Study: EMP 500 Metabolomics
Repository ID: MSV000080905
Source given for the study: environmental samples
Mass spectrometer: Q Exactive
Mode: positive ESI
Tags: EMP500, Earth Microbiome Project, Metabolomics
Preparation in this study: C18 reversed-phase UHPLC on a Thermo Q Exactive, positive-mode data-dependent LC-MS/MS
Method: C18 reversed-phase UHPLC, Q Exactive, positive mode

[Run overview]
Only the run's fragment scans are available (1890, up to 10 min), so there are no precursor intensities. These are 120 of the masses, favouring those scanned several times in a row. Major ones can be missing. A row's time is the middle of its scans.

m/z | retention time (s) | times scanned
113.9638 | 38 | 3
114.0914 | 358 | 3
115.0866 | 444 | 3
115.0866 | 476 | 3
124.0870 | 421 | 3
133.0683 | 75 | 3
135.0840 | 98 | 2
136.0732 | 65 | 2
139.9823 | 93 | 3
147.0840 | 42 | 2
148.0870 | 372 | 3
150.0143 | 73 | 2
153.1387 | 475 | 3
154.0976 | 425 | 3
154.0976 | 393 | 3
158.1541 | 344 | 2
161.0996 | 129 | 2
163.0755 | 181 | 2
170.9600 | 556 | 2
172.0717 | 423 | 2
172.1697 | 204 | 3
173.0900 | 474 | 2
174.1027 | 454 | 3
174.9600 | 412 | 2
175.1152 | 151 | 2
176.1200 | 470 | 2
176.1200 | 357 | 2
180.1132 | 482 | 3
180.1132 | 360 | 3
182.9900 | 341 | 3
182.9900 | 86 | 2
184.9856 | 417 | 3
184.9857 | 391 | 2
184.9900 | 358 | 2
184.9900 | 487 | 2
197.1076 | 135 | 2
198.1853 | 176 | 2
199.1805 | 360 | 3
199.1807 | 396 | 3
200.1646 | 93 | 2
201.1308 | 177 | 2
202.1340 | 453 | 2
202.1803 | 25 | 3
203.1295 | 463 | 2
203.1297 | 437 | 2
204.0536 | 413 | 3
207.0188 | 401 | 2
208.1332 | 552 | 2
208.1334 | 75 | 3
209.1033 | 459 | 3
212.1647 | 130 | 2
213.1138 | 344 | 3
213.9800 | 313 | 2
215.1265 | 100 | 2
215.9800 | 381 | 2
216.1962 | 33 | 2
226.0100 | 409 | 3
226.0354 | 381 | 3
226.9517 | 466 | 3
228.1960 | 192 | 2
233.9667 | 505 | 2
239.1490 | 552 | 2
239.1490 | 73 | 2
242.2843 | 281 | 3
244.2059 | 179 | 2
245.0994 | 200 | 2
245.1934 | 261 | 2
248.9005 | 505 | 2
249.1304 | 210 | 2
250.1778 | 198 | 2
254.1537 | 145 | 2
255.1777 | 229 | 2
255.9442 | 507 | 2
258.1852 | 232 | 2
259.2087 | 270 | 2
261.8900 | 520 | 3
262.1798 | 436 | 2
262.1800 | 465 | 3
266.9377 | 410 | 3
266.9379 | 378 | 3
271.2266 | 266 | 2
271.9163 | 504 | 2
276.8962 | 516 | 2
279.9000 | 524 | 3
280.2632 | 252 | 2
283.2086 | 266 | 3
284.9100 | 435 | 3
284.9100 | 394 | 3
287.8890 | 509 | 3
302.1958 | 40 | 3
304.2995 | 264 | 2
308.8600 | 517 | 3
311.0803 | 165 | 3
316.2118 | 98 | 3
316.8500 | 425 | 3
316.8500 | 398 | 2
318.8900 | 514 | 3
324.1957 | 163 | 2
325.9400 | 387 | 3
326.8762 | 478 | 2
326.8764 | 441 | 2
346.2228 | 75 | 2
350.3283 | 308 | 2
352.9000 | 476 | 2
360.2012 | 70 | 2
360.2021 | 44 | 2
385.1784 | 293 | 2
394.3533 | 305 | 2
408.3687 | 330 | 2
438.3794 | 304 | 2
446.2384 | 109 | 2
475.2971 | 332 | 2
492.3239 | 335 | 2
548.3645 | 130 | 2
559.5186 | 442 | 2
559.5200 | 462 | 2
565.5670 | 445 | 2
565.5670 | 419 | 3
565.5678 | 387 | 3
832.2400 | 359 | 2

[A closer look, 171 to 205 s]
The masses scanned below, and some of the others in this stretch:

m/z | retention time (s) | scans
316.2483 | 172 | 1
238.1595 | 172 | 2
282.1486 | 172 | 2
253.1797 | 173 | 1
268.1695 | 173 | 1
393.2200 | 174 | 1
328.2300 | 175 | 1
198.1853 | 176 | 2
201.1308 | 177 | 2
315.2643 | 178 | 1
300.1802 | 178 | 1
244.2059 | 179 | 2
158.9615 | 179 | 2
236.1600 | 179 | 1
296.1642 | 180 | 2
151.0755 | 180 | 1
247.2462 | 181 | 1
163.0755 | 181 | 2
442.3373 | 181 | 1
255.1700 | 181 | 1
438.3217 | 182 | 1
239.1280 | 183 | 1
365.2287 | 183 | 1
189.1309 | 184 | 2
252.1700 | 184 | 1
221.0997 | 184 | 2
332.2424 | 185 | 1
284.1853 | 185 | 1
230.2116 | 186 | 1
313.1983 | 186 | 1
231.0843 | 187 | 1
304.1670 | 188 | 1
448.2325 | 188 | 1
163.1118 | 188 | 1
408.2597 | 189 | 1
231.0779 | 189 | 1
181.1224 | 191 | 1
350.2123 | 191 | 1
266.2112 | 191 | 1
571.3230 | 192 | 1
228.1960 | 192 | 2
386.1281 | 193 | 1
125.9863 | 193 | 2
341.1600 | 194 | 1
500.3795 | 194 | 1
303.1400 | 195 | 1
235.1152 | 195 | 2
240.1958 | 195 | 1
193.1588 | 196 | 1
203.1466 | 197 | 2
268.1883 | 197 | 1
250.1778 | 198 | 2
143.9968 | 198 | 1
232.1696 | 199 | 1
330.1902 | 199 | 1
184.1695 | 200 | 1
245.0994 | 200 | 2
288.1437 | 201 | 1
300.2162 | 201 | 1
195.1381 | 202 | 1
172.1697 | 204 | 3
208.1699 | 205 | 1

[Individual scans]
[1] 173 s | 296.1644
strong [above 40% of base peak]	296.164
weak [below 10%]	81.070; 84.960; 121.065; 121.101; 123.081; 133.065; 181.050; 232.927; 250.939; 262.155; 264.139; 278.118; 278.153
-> Ion C19H22NO2+, likely [M+H]+ of C19H21NO2; structure open.
Ranked candidates for C19H21NO2 [M+H]+:
(4-hydroxy-1-methyl-4-phenylpiperidin-3-yl)-phenylmethanone, CN1CCC(O)(c2ccccc2)C(C(=O)c2ccccc2)C1, p=0.17
Cc1cccc2c1Oc1ccccc1C1(O)CCN(C)CC21, p=0.05
none of these, p=0.78
Peak formulas, by exact mass:
296.164 = precursor
278.153 = C19H20NO+ (H2O lost)
264.139 = C18H18NO+ (CH4O lost)
133.065 = C9H9O+ (C10H13NO lost)
123.081 = C8H11O+ (C11H11NO lost)
121.101 = C9H13+ (C10H9NO2 lost)
121.065 = C8H9O+ (C11H13NO lost)
81.070 = C6H9+

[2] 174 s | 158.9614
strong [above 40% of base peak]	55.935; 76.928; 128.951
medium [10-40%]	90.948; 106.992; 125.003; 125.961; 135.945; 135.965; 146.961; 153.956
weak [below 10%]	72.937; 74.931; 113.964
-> Reads as salt cluster ion.

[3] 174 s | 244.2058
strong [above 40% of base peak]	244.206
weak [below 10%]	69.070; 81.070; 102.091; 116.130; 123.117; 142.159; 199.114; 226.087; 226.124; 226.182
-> Ion formula C17H26N+; adduct and structure open. This scan alone may not settle the call.

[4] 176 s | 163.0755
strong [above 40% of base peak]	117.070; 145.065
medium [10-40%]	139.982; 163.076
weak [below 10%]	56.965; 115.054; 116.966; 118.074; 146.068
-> Ion C10H11O2+, likely [M+H]+ of C10H10O2; structure open.
Peak formulas, by exact mass:
163.076 = precursor
145.065 = C10H9O+ (H2O lost)
117.070 = C9H9+ (CH2O2 lost)

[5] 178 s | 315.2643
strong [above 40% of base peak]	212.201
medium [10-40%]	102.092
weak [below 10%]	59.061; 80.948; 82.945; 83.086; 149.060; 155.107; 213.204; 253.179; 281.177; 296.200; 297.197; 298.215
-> Ion formula C17H35N2O3+; adduct and structure open. Likely class: Carboxylic acids and derivatives.
Ranked candidates for C17H34N2O3 [M+H]+:
2-[3-(decanoylamino)propyl-dimethylazaniumyl]acetate, CCCCCCCCCC(=O)NCCC[N+](C)(C)CC(=O)[O-], p=0.18
none of these, p=0.82
Peak formulas, by exact mass:
212.201 = C13H26NO+ (C4H9NO2 lost)
102.092 = C5H12NO+
83.086 = C6H11+
59.061 = C2H7N2+

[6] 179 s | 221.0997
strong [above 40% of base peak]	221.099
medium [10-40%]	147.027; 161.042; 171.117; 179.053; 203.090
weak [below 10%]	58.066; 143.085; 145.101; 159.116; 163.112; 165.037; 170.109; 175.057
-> Ion formula C13H17OS+; adduct and structure open.
Peak formulas, by exact mass:
221.099 = precursor
203.090 = C13H15S+ (H2O lost)
179.053 = C10H11OS+ (C3H6 lost)
175.057 = C11H11S+ (C2H6O lost)
171.117 = C13H15+ (H2OS lost)
170.109 = C13H14+•
165.037 = C9H9OS+ (C4H8 lost)
163.112 = C11H15O+ (C2H2S lost)
161.042 = C10H9S+ (C3H8O lost)
159.116 = C12H15+ (CH2OS lost)
147.027 = C9H7S+ (C4H10O lost)
145.101 = C11H13+ (C2H4OS lost)
143.085 = C11H11+ (C2H6OS lost)

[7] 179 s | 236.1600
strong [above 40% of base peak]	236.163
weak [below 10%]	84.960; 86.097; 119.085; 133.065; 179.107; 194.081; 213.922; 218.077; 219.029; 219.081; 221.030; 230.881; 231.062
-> Low-mass fragments fit 86.097 C5H12N+. Possible markers: 86.097 (leucine or isoleucine immonium).

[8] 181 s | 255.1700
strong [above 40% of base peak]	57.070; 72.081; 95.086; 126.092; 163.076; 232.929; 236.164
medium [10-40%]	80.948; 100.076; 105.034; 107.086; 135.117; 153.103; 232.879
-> Low-mass fragments fit 153.103 C8H13N2O+, 135.117 C10H15+, 126.092 C7H12NO+, 107.086 C8H11+, 95.086 C7H11+, 72.081 C4H10N+, 57.070 C4H9+.

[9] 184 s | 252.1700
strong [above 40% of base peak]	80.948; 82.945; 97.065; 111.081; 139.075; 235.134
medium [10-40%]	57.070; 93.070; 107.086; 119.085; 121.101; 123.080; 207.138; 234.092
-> Low-mass fragments fit 121.101 C9H13+, 119.085 C9H11+, 107.086 C8H11+, 93.070 C7H9+, 57.070 C4H9+. Tentative formulas, best first: C13H22N3O2+, score 0.09.

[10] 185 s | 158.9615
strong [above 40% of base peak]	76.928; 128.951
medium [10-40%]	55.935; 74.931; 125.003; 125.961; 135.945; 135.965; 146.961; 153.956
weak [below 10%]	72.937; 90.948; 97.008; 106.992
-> Reads as salt cluster ion.

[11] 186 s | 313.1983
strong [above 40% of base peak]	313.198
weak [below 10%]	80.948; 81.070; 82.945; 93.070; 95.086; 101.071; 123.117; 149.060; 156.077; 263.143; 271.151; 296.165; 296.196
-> Ion C15H30NaO5+, likely [M+Na]+ of C15H30O5; structure open. Another ion of the same compound would help confirm this.
Peak formulas, by exact mass:
313.198 = precursor
271.151 = C12H24NaO5+ (C3H6 lost)
123.117 = C9H15+
95.086 = C7H11+
93.070 = C7H9+
81.070 = C6H9+

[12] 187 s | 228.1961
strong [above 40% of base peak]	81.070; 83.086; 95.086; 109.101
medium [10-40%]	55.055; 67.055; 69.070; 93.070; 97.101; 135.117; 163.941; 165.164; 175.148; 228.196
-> Ion formula C13H26NO2+; adduct and structure open.
Peak formulas, by exact mass:
228.196 = precursor
175.148 = C13H19+ (2 H2O + NH3 lost)
165.164 = C12H21+ (CH5NO2 lost)
135.117 = C10H15+
109.101 = C8H13+ (C5H13NO2 lost)
97.101 = C7H13+ (C6H13NO2 lost)
95.086 = C7H11+ (C6H15NO2 lost)
93.070 = C7H9+
83.086 = C6H11+ (C7H15NO2 lost)
81.070 = C6H9+ (C7H17NO2 lost)
69.070 = C5H9+ (C8H17NO2 lost)
67.055 = C5H7+ (C8H19NO2 lost)
55.055 = C4H7+ (C9H19NO2 lost)

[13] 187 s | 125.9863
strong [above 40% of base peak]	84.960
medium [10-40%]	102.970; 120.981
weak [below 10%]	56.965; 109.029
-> Reads as calcium adduct ion (CaC3H4NO2+).

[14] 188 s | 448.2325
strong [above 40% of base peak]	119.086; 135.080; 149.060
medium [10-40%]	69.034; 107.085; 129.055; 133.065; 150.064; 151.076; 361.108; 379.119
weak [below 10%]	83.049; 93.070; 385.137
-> Ion C24H34NO7+, likely [M+NH4]+ of C24H30O7; structure open.
Peak formulas, by exact mass:
151.076 = C9H11O2+
149.060 = C9H9O2+
135.080 = C9H11O+
133.065 = C9H9O+
129.055 = C6H9O3+
119.086 = C9H11+
107.085 = C8H11+
93.070 = C7H9+
83.049 = C5H7O+
69.034 = C4H5O+

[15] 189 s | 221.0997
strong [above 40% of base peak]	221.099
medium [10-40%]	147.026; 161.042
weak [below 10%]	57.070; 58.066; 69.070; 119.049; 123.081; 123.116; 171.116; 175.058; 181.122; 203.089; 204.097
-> Ion formula C13H17OS+; adduct and structure open.
Peak formulas, by exact mass:
221.099 = precursor
204.097 = C13H16S+•
203.089 = C13H15S+ (H2O lost)
175.058 = C11H11S+ (C2H6O lost)
161.042 = C10H9S+ (C3H8O lost)
147.026 = C9H7S+ (C4H10O lost)
123.116 = C9H15+ (C4H2OS lost)
123.081 = C8H11O+ (C5H6S lost)
119.049 = C8H7O+ (C5H10S lost)
69.070 = C5H9+ (C8H8OS lost)
57.070 = C4H9+ (C9H8OS lost)

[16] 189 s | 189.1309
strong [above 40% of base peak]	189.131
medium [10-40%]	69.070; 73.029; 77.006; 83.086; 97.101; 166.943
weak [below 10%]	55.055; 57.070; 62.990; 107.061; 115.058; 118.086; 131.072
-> Ion C10H21OS+, likely [M+H]+ of C10H20OS; structure open.
Peak formulas, by exact mass:
189.131 = precursor
115.058 = C6H11S+ (C4H10O lost)
97.101 = C7H13+ (C3H8OS lost)
83.086 = C6H11+ (C4H10OS lost)
77.006 = C2H5OS+ (C8H16 lost)
69.070 = C5H9+ (C5H12OS lost)
62.990 = CH3OS+ (C9H18 lost)
57.070 = C4H9+ (C6H12OS lost)
55.055 = C4H7+ (C6H14OS lost)

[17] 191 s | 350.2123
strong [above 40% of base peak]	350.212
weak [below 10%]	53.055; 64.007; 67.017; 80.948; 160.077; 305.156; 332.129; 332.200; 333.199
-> Tentative composition C23H28NO2+. Another ion of the same compound would help confirm this.

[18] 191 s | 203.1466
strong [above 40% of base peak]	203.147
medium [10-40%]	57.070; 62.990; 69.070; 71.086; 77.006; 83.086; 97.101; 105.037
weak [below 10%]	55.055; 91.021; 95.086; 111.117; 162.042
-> Ion C11H23OS+, likely [M+H]+ of C11H22OS; structure open.
Peak formulas, by exact mass:
203.147 = precursor
111.117 = C8H15+ (C3H8OS lost)
105.037 = C4H9OS+ (C7H14 lost)
97.101 = C7H13+ (C4H10OS lost)
95.086 = C7H11+
91.021 = C3H7OS+ (C8H16 lost)
83.086 = C6H11+ (C5H12OS lost)
77.006 = C2H5OS+ (C9H18 lost)
71.086 = C5H11+ (C6H12OS lost)
69.070 = C5H9+ (C6H14OS lost)
62.990 = CH3OS+ (C10H20 lost)
57.070 = C4H9+ (C7H14OS lost)
55.055 = C4H7+ (C7H16OS lost)

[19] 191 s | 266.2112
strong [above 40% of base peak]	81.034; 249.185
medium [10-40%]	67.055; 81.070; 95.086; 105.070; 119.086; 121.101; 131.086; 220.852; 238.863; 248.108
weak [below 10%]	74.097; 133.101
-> Ion formula C16H28NO2+; adduct and structure open.
Peak formulas, by exact mass:
249.185 = C16H25O2+ (NH3 lost)
133.101 = C10H13+ (C6H15NO2 lost)
131.086 = C10H11+
121.101 = C9H13+ (C7H15NO2 lost)
119.086 = C9H11+ (C7H17NO2 lost)
105.070 = C8H9+ (C8H19NO2 lost)
95.086 = C7H11+ (C9H17NO2 lost)
81.070 = C6H9+ (C10H19NO2 lost)
81.034 = C5H5O+ (C11H23NO lost)
67.055 = C5H7+ (C11H21NO2 lost)

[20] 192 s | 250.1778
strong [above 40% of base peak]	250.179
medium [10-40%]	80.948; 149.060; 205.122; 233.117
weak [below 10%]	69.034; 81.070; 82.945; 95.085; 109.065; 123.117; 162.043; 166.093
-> Ion formula C13H25NNaO2+; adduct and structure open. Another ion of the same compound would help confirm this.

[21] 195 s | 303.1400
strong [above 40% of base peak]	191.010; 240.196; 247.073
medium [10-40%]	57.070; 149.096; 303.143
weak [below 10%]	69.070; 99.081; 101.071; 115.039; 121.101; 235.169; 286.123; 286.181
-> Low-mass fragments fit 121.101 C9H13+, 101.071 C4H9N2O+, 69.070 C5H9+, 57.070 C4H9+.

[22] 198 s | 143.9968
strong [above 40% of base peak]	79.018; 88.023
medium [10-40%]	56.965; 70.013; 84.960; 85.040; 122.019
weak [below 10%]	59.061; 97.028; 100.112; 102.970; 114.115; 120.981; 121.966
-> Low-mass fragments fit 79.018 C5H3O+.

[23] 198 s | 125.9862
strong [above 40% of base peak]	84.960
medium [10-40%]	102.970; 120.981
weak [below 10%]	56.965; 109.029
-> Reads as calcium adduct ion (CaC3H4NO2+).

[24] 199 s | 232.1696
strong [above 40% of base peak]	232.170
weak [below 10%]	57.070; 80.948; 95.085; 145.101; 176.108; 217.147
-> Tentative composition C15H22NO+.
Peak formulas, by exact mass:
232.170 = precursor
217.147 = C14H19NO+•
176.108 = C11H14NO+ (C4H8 lost)
145.101 = C11H13+ (C4H9NO lost)
95.085 = C7H11+ (C8H11NO lost)
57.070 = C4H9+ (C11H13NO lost)

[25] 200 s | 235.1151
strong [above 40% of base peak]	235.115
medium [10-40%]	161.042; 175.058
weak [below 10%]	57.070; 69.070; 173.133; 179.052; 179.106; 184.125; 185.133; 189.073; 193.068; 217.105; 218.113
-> Ion formula C14H19OS+; adduct and structure open.
Peak formulas, by exact mass:
235.115 = precursor
218.113 = C14H18S+•
217.105 = C14H17S+ (H2O lost)
193.068 = C11H13OS+ (C3H6 lost)
189.073 = C12H13S+ (C2H6O lost)
185.133 = C14H17+ (H2OS lost)
179.052 = C10H11OS+ (C4H8 lost)
175.058 = C11H11S+ (C3H8O lost)
173.133 = C13H17+ (CH2OS lost)
161.042 = C10H9S+ (C4H10O lost)
69.070 = C5H9+ (C9H10OS lost)
57.070 = C4H9+ (C10H10OS lost)

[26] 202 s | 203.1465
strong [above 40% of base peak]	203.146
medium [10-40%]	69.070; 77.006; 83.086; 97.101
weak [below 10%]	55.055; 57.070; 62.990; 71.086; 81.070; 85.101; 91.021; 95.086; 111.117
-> Ion C11H23OS+, likely [M+H]+ of C11H22OS; structure open.
Peak formulas, by exact mass:
203.146 = precursor
111.117 = C8H15+ (C3H8OS lost)
97.101 = C7H13+ (C4H10OS lost)
95.086 = C7H11+
91.021 = C3H7OS+ (C8H16 lost)
85.101 = C6H13+ (C5H10OS lost)
83.086 = C6H11+ (C5H12OS lost)
81.070 = C6H9+
77.006 = C2H5OS+ (C9H18 lost)
71.086 = C5H11+ (C6H12OS lost)
69.070 = C5H9+ (C6H14OS lost)
62.990 = CH3OS+ (C10H20 lost)
57.070 = C4H9+ (C7H14OS lost)
55.055 = C4H7+ (C7H16OS lost)

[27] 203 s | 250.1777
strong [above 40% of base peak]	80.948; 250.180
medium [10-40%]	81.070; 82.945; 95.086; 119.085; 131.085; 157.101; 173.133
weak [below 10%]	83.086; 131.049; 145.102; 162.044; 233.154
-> Ion formula C13H25NNaO2+; adduct and structure open. Another ion of the same compound would help confirm this.

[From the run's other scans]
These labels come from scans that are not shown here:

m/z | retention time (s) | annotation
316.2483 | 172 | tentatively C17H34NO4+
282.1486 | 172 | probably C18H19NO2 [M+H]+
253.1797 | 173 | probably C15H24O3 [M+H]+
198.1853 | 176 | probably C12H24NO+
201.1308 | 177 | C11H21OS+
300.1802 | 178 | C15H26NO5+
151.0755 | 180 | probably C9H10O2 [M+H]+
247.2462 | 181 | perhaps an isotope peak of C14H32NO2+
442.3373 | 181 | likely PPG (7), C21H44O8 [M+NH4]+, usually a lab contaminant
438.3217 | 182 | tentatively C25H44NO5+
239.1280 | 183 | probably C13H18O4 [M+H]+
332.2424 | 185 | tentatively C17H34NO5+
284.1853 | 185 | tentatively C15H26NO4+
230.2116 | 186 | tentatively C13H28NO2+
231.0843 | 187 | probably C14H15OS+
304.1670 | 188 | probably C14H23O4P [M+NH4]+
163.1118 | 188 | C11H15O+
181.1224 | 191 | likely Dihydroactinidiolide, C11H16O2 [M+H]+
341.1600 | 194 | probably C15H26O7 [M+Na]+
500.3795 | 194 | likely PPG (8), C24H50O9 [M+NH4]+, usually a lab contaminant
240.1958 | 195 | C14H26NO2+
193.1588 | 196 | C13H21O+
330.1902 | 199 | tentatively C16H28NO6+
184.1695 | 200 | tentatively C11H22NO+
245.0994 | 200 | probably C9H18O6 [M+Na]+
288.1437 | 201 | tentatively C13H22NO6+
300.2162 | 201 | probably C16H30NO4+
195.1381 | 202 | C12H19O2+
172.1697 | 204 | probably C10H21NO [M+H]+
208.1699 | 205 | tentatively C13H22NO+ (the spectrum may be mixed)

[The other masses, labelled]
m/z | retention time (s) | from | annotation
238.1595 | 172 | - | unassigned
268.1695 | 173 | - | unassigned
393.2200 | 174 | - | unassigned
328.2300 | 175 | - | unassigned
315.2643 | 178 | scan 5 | C17H35N2O3+
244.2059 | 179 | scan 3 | probably C17H26N+
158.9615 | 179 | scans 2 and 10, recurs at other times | probably a salt cluster ion (perhaps background, or a peak's tail)
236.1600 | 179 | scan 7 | unassigned
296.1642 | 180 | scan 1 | probably C19H21NO2 [M+H]+
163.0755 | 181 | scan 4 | probably C10H10O2 [M+H]+
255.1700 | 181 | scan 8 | unassigned
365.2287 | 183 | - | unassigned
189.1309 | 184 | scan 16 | probably C10H20OS [M+H]+
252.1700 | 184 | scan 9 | unassigned
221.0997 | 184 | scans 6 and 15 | C13H17OS+
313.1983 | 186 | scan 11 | probably C15H30O5 [M+Na]+
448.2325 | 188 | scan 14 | probably C24H30O7 [M+NH4]+
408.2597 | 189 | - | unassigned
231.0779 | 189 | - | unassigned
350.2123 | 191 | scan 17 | tentatively C23H28NO2+
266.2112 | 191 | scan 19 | C16H28NO2+
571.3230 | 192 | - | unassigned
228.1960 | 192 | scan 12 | C13H26NO2+
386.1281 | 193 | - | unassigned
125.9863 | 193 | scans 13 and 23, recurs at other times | probably a calcium adduct ion (perhaps background, or a peak's tail)
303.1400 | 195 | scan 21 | unassigned
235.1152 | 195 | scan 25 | C14H19OS+
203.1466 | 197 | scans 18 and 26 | probably C11H22OS [M+H]+
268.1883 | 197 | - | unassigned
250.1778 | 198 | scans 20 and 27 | probably C13H25NNaO2+
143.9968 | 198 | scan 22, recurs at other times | unassigned (perhaps background, or a peak's tail)
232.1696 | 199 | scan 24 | tentatively C15H22NO+